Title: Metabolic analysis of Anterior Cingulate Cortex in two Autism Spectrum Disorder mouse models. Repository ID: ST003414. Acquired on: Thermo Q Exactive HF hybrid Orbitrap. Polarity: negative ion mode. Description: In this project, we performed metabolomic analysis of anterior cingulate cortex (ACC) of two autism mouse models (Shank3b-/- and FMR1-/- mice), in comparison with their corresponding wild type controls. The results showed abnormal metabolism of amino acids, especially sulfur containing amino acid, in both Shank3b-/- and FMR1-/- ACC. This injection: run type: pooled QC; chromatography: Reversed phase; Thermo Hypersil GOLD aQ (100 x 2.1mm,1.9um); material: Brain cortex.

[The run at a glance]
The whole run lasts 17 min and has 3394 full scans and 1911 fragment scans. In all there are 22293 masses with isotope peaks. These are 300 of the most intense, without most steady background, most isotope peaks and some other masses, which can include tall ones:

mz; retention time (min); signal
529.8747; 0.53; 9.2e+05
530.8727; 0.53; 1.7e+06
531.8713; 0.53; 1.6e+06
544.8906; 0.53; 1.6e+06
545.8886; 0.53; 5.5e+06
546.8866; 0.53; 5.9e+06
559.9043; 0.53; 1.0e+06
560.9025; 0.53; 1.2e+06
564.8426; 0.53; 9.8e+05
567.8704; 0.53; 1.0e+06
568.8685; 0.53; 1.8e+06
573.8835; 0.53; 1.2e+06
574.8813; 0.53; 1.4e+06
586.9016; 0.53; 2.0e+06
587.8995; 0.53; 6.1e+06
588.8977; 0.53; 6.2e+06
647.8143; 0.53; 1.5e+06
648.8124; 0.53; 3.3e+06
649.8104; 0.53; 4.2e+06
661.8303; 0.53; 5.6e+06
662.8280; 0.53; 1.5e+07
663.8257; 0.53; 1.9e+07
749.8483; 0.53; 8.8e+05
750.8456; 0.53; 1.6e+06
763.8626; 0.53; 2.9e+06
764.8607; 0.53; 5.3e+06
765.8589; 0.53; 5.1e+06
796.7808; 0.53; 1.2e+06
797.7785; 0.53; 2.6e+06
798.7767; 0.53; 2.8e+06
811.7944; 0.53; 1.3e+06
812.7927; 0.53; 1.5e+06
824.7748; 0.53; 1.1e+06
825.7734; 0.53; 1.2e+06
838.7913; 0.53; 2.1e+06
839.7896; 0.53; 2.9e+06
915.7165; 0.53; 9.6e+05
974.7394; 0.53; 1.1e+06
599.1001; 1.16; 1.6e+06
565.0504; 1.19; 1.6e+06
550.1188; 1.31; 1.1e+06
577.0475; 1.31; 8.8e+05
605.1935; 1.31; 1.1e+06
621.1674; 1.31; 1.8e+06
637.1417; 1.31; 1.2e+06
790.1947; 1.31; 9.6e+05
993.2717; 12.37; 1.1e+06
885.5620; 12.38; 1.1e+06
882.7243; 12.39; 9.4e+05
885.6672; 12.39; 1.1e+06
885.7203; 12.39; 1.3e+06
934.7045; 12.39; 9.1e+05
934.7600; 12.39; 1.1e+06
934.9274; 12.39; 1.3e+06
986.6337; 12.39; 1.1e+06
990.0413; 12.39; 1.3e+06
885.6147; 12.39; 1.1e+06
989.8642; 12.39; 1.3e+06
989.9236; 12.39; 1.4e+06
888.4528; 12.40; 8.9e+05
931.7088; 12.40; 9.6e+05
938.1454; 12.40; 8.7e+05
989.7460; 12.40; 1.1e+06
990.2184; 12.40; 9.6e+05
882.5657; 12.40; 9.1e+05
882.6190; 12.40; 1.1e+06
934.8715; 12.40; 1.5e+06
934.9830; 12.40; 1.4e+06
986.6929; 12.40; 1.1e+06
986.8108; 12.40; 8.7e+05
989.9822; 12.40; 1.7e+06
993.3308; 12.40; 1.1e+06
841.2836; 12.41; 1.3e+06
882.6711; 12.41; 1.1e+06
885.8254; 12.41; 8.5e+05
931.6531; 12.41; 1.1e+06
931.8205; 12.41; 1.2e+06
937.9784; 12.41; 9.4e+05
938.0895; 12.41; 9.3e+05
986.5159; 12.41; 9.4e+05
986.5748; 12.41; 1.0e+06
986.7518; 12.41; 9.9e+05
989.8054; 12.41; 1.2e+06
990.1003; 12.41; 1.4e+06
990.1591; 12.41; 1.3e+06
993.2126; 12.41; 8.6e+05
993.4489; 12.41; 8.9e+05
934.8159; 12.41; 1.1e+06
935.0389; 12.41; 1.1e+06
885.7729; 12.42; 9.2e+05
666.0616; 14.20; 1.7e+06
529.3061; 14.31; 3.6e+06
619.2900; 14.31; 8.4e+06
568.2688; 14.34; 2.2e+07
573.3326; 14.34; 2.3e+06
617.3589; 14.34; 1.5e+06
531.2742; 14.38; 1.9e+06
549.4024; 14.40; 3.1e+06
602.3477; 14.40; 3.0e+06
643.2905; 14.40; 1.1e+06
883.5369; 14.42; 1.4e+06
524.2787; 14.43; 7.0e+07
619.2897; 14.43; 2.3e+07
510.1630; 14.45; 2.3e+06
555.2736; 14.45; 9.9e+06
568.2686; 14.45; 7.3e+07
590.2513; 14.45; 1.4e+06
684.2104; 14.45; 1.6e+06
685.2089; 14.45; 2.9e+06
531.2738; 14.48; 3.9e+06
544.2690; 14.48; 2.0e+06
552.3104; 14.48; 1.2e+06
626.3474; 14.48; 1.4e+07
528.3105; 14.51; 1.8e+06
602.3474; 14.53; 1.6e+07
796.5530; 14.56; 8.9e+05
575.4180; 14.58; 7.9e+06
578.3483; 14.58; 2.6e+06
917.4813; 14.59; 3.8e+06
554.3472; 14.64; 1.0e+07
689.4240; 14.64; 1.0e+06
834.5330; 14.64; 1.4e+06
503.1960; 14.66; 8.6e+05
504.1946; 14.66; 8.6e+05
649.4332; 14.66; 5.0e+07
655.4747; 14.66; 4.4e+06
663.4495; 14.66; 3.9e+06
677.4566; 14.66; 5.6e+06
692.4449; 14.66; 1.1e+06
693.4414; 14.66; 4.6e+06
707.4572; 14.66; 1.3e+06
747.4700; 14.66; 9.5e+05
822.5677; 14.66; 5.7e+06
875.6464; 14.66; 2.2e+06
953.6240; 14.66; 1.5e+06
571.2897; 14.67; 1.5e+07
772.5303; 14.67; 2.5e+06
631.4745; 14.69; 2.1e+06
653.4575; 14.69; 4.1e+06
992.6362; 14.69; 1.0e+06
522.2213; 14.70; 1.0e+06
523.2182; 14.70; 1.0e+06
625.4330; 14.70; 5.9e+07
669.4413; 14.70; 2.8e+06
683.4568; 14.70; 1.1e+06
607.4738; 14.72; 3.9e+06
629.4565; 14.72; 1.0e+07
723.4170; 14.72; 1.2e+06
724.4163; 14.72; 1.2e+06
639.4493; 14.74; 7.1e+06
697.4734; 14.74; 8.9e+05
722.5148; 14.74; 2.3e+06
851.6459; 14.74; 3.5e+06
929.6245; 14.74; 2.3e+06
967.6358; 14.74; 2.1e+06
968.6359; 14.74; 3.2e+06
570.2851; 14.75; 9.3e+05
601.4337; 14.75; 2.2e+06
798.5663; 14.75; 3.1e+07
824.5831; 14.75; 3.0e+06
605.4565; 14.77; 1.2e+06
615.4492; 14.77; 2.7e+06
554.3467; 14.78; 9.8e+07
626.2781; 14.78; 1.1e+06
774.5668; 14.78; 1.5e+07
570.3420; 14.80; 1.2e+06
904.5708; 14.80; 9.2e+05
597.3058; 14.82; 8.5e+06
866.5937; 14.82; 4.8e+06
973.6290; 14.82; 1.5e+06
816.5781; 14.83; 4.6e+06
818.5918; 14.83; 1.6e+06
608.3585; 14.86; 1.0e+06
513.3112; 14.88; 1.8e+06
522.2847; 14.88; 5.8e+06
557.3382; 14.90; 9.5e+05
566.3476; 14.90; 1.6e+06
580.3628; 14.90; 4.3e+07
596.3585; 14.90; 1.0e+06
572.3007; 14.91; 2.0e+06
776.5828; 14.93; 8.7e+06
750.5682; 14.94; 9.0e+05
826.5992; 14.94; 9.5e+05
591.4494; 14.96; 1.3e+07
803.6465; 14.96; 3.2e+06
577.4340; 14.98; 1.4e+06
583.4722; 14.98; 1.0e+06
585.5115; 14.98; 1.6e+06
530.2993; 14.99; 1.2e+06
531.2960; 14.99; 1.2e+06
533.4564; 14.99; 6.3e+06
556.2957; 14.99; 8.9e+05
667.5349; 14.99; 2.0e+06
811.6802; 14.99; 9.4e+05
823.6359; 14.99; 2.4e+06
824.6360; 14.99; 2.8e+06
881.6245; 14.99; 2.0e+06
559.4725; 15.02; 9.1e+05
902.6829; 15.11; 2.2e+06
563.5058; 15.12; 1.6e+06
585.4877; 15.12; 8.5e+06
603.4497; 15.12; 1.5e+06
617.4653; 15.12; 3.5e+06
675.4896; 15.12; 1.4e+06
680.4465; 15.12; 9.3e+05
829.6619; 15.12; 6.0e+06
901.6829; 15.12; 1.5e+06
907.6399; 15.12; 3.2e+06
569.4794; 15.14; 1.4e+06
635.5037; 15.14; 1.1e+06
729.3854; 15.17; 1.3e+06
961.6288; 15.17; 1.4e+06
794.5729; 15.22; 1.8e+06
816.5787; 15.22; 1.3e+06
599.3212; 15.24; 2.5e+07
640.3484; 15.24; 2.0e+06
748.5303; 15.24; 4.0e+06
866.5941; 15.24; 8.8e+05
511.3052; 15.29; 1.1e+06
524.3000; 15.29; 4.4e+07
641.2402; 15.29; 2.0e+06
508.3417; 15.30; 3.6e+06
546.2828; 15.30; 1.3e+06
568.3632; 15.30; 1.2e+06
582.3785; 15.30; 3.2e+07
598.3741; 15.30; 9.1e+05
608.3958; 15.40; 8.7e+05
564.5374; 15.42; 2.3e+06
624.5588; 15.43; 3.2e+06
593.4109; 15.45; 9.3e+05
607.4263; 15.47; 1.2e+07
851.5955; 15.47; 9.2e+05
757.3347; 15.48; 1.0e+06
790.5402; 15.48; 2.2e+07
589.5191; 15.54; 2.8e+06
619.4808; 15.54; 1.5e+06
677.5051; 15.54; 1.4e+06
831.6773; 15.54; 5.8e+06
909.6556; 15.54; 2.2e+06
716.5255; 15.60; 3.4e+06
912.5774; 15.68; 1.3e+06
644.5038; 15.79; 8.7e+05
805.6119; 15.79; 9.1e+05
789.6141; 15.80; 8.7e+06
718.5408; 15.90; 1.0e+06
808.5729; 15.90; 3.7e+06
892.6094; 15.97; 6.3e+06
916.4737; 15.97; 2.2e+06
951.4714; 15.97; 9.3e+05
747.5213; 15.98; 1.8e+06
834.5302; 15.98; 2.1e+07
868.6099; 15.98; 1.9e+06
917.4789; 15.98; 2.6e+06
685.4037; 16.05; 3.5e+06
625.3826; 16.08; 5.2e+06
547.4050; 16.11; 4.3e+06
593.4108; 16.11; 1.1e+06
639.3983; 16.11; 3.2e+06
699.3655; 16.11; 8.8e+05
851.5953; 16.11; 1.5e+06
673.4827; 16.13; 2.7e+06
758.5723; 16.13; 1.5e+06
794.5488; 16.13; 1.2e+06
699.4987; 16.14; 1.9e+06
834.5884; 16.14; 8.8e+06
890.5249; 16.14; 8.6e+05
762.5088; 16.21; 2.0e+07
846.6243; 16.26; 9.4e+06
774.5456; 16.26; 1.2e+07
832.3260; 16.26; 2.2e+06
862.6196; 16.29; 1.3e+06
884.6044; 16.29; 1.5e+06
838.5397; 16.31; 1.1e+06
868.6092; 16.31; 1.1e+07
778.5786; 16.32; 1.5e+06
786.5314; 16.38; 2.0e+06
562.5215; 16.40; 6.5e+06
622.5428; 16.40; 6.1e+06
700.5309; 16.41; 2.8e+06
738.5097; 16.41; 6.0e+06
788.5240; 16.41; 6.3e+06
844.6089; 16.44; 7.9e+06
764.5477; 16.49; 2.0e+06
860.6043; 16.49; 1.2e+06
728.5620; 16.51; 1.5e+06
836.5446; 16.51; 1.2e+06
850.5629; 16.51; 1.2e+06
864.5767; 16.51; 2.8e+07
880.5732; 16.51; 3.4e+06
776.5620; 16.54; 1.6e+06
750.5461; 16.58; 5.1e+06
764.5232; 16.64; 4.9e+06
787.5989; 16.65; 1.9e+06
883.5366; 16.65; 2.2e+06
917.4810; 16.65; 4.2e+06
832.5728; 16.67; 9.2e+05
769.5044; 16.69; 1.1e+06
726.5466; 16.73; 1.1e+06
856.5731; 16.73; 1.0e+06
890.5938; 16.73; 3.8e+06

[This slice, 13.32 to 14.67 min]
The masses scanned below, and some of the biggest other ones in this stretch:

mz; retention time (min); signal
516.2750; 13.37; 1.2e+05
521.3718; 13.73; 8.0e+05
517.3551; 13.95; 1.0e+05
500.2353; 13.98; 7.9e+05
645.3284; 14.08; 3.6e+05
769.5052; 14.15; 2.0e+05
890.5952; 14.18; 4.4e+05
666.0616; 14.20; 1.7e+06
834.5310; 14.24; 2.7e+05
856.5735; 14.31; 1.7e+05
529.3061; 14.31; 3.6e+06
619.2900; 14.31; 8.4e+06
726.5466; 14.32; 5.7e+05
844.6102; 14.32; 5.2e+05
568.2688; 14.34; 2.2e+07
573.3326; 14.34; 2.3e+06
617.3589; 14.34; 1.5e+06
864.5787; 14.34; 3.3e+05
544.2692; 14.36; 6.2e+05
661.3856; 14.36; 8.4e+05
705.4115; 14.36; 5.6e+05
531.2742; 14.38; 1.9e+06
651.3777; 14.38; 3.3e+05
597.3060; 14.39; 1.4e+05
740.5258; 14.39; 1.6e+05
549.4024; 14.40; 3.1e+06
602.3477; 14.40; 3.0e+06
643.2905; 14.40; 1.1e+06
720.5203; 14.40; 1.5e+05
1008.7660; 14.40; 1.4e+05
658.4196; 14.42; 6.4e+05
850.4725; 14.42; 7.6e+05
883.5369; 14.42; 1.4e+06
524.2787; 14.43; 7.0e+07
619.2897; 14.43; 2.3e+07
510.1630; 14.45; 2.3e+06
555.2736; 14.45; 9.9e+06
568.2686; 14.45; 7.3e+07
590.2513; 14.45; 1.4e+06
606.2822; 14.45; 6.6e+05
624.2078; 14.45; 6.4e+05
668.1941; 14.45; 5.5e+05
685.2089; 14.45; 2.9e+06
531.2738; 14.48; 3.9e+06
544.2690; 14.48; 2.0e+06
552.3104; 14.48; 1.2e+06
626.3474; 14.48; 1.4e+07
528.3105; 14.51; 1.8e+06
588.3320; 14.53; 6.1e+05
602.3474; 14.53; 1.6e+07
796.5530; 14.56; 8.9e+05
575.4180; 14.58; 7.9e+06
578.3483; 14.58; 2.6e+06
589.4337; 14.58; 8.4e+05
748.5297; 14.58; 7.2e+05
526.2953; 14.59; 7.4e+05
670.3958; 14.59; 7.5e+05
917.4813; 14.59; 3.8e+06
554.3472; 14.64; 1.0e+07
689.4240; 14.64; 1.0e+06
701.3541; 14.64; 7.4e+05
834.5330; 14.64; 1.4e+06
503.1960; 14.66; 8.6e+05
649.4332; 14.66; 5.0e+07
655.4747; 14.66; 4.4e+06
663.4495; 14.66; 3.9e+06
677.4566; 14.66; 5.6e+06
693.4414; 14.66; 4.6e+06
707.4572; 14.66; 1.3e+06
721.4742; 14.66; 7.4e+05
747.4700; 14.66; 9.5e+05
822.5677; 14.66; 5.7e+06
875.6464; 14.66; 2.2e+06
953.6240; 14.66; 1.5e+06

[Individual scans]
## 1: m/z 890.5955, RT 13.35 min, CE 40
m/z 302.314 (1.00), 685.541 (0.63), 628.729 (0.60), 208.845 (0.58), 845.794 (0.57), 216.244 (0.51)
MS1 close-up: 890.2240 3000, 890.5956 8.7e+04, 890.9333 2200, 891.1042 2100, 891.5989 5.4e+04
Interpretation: The ion is C50H85NO10P-. This scan alone may not settle the call. Some main peaks are unassigned, so the spectrum may be mixed.

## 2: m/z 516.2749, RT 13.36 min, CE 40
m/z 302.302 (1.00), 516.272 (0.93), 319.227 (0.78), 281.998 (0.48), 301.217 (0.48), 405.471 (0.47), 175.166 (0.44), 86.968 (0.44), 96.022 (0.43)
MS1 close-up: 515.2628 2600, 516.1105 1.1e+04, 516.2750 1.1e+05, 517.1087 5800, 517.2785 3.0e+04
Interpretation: Best ion formula, uncertain: C25H43NO8P-. This scan alone may not settle the call.

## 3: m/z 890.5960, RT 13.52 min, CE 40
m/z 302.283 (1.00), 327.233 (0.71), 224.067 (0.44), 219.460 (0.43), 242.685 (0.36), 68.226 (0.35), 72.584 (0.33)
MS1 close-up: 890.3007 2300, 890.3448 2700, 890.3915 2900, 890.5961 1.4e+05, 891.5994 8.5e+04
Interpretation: The ion is C50H85NO10P-. This scan alone may not settle the call.

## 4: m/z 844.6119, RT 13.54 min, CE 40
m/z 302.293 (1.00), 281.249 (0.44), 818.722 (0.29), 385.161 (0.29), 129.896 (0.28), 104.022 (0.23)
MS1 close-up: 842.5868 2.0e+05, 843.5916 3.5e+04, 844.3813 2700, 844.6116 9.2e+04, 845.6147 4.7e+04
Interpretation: Best ion formula, uncertain: C46H87NO10P-. This scan alone may not settle the call. Some main peaks are unassigned, so the spectrum may be mixed.

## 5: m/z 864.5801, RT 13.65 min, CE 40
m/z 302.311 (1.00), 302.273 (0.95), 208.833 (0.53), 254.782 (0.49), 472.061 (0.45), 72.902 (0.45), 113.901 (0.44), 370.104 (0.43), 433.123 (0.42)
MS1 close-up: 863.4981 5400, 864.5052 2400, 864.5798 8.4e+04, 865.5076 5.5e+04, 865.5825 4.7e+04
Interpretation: Best ion formula, uncertain: C48H83NO10P-. This scan alone may not settle the call.

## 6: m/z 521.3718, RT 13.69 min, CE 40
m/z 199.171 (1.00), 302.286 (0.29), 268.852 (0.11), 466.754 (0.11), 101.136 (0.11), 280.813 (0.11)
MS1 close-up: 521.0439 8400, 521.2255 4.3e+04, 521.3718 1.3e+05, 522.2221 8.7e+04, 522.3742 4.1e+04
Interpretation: Tentative formulas, best first: C28H49N4O5-, score 0.18.

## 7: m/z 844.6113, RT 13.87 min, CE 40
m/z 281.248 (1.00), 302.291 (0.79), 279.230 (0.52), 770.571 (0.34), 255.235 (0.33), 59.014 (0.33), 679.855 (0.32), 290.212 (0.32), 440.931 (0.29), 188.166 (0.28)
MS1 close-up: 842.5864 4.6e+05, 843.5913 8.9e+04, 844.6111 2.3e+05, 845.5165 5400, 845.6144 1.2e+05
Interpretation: [M+CH3COO]- of PC 18:1_18:1, C44H84NO8P (rule-based lipid annotation).
Assigned peaks: 59.014 C2H3O2- | 188.166 C10H22NO2- | 770.571 C43H81NO8P-

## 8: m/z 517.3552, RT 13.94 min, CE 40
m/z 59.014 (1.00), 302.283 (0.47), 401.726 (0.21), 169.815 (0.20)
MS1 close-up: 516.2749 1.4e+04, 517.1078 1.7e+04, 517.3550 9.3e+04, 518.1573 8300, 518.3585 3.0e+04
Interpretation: Best ion formula, uncertain: C31H49O6-.
Assigned peaks: 59.014 C2H3O2-

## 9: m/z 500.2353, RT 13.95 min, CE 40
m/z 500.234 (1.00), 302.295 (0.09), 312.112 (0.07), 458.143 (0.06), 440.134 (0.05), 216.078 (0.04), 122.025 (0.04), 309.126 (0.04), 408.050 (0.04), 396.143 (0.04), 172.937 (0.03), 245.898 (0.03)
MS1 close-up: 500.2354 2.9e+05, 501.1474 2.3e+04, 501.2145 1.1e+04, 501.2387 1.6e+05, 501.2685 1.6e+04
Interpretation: Best ion formula, uncertain: C25H34N5O4S-. This scan alone may not settle the call.

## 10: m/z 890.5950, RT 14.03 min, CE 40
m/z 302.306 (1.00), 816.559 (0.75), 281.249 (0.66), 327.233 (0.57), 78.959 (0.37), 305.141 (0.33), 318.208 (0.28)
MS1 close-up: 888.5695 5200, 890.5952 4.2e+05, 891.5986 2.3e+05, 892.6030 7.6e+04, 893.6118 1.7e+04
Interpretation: The fragments point to phosphatidylcholine: PC 18:1_22:6, C48H82NO8P, [M+CH3COO]-.
Assigned peaks: 78.959 O3P- | 281.249 C18H33O2- | 305.141 C17H21O5- | 318.208 C19H28NO3- | 327.233 C22H31O2- | 816.559 C47H79NO8P-

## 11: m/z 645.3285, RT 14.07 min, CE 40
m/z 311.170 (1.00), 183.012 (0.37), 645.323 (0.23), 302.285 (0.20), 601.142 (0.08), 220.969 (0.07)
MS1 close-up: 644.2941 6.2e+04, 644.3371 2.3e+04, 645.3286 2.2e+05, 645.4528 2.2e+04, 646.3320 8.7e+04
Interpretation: Tentative formulas, best first: C29H50N4O10P-, score 0.08.

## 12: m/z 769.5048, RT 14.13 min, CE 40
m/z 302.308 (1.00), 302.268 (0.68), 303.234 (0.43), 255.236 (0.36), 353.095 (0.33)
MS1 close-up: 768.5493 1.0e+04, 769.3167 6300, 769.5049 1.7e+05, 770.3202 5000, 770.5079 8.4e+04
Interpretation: Best ion formula, uncertain: C42H74O10P-.

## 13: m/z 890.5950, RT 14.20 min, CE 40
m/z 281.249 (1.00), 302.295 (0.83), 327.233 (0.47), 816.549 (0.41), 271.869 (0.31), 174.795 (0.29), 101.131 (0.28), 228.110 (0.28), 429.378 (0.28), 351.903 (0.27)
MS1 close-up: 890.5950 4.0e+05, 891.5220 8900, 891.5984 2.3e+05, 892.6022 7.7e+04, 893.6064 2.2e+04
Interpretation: The ion is C50H85NO10P-. This scan alone may not settle the call.

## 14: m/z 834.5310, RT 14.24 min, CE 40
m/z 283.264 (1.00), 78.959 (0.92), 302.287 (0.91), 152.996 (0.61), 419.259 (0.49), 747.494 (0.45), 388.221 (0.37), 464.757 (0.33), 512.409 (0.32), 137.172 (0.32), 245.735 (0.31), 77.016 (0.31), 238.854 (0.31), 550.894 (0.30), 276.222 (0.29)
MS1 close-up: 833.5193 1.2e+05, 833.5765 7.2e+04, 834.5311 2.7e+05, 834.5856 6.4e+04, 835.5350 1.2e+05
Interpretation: C46H77NO10P-; most likely C46H78NO10P as [M-H]-. No structure assigned.
Assigned peaks: 78.959 O3P- | 152.996 C3H6O5P- | 283.264 C18H35O2- | 302.287 C21H36N- | 512.409 C26H59NO6P-

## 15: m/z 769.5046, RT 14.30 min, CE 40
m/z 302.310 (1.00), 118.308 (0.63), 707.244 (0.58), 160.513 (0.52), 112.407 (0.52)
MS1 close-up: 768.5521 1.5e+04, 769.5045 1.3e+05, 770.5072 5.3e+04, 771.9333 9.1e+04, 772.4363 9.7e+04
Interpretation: Best ion formula, uncertain: C42H74O10P-. This scan alone may not settle the call. Some main peaks are unassigned, so the spectrum may be mixed.

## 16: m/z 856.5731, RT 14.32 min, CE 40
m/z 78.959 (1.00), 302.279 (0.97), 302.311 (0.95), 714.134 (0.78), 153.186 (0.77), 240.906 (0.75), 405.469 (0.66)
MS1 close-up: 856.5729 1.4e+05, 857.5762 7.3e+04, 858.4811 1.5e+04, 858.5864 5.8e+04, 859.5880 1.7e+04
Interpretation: Best ion formula, uncertain: C46H83NO11P-. Some main peaks are unassigned, so the spectrum may be mixed.

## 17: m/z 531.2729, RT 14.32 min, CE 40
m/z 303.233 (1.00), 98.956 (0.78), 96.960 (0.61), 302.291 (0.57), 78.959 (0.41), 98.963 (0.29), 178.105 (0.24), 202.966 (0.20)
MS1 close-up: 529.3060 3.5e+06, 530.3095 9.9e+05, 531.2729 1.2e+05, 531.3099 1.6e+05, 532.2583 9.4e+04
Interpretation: The ion is C26H44O9P-. This scan alone may not settle the call. The spectrum may be mixed.

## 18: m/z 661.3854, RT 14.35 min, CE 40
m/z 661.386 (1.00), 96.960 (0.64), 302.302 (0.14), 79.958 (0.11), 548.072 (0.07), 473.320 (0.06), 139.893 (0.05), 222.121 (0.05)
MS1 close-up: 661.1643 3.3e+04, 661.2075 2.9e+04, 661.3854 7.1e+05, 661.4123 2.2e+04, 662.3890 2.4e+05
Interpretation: C30H61O13S-; most likely C30H62O13S as [M-H]-. No structure assigned. This scan alone may not settle the call.
Assigned peaks: 96.960 HO4S- | 661.386 precursor
Chance of each structure for C30H62O13S [M-H]-: CCCCCCCCCCCCOCCOCCOCCOCCOCCOCCOCCOCCOCCOS(=O)(=O)O: 0.34 | not listed: 0.66

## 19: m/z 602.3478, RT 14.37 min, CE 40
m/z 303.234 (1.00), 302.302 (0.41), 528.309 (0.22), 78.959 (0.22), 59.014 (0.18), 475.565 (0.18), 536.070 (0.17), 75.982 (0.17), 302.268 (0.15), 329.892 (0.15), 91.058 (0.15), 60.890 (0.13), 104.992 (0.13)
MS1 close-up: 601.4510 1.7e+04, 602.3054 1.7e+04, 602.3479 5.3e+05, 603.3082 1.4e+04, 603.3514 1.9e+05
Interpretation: Best ion formula, uncertain: C30H53NO9P-. This scan alone may not settle the call.

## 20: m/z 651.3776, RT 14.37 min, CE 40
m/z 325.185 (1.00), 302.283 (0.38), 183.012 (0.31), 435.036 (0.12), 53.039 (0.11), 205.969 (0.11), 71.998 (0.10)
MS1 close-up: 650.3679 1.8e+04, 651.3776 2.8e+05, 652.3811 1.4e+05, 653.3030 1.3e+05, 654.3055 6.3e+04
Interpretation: Best ion formula, uncertain: C36H59O6S2-. This ion alone may not settle the call.
Assigned peaks: 53.039 C4H5- | 183.012 C8H7O3S- | 325.185 C18H29O3S-

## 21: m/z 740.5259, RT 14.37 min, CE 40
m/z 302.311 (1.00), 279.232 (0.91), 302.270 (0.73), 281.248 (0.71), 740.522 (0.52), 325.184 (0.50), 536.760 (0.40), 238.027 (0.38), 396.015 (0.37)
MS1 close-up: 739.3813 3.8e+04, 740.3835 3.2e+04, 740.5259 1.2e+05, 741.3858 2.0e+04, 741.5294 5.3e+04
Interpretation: C41H75NO8P-; most likely C41H76NO8P as [M-H]-. No structure assigned.

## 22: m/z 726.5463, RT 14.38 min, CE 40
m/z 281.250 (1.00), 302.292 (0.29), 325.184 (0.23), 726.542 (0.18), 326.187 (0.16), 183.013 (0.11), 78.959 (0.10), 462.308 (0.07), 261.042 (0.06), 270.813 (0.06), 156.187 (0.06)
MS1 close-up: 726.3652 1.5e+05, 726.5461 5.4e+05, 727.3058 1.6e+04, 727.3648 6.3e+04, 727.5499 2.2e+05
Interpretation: A weak lead: PE O-36:3, C41H78NO7P, [M-H]-.
Assigned peaks: 78.959 O3P- | 281.250 C18H33O2- | 726.542 precursor

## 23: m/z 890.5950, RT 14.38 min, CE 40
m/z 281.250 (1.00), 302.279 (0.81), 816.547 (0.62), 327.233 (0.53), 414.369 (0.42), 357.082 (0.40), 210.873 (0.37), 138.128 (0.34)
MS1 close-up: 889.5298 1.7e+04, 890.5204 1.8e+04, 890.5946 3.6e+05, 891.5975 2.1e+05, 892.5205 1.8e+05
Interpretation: Probably PC 40:7, C48H82NO8P, as [M+CH3COO]-.

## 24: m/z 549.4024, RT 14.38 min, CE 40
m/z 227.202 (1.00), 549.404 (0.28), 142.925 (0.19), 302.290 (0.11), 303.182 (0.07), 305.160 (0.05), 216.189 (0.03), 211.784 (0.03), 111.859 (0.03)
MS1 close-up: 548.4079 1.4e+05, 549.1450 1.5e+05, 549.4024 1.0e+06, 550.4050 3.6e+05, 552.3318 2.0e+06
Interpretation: Tentative formulas, best first: C29H57O9-, score 0.76. If C29H57O9-: assigned product ions: 305.160 C14H25O7-, 303.182 C15H27O6-, 227.202 C14H27O2-.

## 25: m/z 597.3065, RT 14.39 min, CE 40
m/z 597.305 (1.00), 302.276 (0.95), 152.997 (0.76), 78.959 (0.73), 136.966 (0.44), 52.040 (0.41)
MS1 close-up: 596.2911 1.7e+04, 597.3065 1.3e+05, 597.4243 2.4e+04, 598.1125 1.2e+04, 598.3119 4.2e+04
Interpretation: C27H50O12P-; most likely C27H51O12P as [M-H]-. No structure assigned. Class: Glycerophospholipids. This scan alone may not settle the call.
Assigned peaks: 78.959 O3P- | 152.997 C3H6O5P- | 597.305 precursor

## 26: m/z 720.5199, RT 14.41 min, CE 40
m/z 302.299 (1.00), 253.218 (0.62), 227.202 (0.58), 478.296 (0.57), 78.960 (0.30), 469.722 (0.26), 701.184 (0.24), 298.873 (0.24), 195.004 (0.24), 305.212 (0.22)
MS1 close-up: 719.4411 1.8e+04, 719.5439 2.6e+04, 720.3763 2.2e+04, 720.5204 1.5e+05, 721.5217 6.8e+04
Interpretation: Best ion formula, uncertain: C38H75NO9P-. Class: Glycerophospholipids.
Assigned peaks: 78.960 O3P- | 227.202 C14H27O2- | 253.218 C16H29O2- | 305.212 C19H29O3- | 478.296 C23H45NO7P-

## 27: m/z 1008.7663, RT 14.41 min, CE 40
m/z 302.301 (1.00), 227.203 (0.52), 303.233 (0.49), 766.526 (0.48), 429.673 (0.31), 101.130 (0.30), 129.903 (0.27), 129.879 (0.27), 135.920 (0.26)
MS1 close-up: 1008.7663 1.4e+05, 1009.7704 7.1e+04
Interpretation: Best ion formula, uncertain: C58H107NO10P-.

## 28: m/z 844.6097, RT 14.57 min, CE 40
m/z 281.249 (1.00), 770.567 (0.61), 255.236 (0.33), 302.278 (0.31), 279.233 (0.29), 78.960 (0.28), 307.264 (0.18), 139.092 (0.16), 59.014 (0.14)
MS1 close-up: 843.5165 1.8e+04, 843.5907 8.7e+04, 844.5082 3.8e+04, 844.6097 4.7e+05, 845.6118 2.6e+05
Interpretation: The ion is C46H87NO10P-.
Assigned peaks: 59.014 C2H3O2- | 78.960 O3P- | 279.233 C18H31O2- | 281.249 C18H33O2-

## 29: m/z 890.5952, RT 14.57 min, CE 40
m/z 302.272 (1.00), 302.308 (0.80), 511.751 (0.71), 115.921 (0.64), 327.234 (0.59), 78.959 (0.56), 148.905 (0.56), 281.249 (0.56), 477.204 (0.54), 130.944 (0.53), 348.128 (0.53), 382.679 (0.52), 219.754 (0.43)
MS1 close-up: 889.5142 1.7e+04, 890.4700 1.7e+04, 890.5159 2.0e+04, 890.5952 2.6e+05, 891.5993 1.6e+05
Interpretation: The ion is C50H85NO10P-. This scan alone may not settle the call.

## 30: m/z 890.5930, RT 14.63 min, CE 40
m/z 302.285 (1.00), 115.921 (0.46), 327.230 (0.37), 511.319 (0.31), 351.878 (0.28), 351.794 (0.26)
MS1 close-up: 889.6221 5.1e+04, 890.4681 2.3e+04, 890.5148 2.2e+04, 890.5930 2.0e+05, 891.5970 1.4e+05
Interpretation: Best ion formula, uncertain: C50H85NO10P-.

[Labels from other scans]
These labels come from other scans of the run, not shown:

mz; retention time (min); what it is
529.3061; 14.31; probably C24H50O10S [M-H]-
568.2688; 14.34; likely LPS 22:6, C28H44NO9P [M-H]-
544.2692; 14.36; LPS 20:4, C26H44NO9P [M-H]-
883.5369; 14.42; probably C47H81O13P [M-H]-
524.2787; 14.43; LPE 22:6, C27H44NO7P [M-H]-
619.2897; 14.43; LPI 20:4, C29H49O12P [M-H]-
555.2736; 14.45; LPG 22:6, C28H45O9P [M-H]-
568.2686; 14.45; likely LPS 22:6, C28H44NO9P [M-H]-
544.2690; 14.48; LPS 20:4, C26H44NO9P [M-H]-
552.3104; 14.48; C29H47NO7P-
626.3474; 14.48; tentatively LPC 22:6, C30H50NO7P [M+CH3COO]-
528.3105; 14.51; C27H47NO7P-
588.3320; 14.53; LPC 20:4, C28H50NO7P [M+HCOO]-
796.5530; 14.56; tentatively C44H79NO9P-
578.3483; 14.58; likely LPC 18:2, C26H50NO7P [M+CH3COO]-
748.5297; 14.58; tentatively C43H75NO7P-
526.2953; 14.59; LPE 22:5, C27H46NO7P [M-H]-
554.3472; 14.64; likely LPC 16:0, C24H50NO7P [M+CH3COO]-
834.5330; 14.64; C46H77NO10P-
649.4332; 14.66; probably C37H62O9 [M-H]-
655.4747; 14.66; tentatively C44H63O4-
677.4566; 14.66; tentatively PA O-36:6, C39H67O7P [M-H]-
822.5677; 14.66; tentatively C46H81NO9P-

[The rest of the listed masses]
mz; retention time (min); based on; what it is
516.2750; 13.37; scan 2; tentatively C25H43NO8P-
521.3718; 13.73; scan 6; unknown
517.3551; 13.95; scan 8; tentatively C31H49O6-
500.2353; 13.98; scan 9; tentatively C25H34N5O4S-
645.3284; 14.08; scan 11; unknown
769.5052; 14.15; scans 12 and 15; tentatively C42H74O10P-
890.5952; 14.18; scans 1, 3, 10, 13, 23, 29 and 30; PC 18:1_22:6, C48H82NO8P [M+CH3COO]-
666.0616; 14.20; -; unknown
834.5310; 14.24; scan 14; probably C46H78NO10P [M-H]-
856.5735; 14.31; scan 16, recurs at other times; tentatively C46H83NO11P- (the spectrum may be mixed) (perhaps background, or a peak's tail)
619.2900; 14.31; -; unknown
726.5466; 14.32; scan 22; tentatively PE O-36:3, C41H78NO7P [M-H]-
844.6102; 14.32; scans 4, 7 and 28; PC 18:1_18:1, C44H84NO8P [M+CH3COO]-
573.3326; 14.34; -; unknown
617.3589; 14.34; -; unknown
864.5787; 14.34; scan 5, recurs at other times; tentatively C48H83NO10P- (perhaps background, or a peak's tail)
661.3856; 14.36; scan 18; probably C30H62O13S [M-H]-
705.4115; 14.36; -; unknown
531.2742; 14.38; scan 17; probably C26H44O9P- (the spectrum may be mixed)
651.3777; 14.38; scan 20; tentatively C36H59O6S2-
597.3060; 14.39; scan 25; probably C27H51O12P [M-H]-
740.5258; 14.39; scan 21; probably C41H76NO8P [M-H]-
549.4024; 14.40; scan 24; unknown
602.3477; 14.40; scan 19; tentatively C30H53NO9P-
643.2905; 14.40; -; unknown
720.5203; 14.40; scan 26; tentatively C38H75NO9P-
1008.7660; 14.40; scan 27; tentatively C58H107NO10P-
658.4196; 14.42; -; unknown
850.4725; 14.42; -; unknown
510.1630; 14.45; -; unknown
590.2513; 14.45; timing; probably [M+Na-2H]- of the molecule that gives 568.2686 (likely LPS 22:6)
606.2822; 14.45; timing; probably [M-H+CH3COONa]- of the molecule that gives 524.2787 (LPE 22:6)
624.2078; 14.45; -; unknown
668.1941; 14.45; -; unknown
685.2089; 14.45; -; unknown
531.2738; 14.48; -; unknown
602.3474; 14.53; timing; probably [M+CH3COO]- of the molecule that gives 588.3320 (LPC 20:4)
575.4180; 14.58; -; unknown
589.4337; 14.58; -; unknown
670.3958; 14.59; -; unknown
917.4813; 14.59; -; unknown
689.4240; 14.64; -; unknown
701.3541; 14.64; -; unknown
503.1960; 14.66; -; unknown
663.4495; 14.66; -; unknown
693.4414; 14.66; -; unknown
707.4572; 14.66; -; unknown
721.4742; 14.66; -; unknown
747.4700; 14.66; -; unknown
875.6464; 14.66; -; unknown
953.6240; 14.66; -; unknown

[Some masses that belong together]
- At 14.43 min, 2 masses probably come from one molecule, LPE 22:6 (C27H44NO7P): 524.2787 [M-H]- and 606.2822 [M-H+CH3COONa]-.
- At 14.45 min, 2 masses probably come from one molecule, likely LPS 22:6 (C28H44NO9P): 568.2686 [M-H]- and 590.2513 [M+Na-2H]-.
- At 14.53 min, 2 masses probably come from one molecule, LPC 20:4 (C28H50NO7P): 588.3320 [M+HCOO]- and 602.3474 [M+CH3COO]-.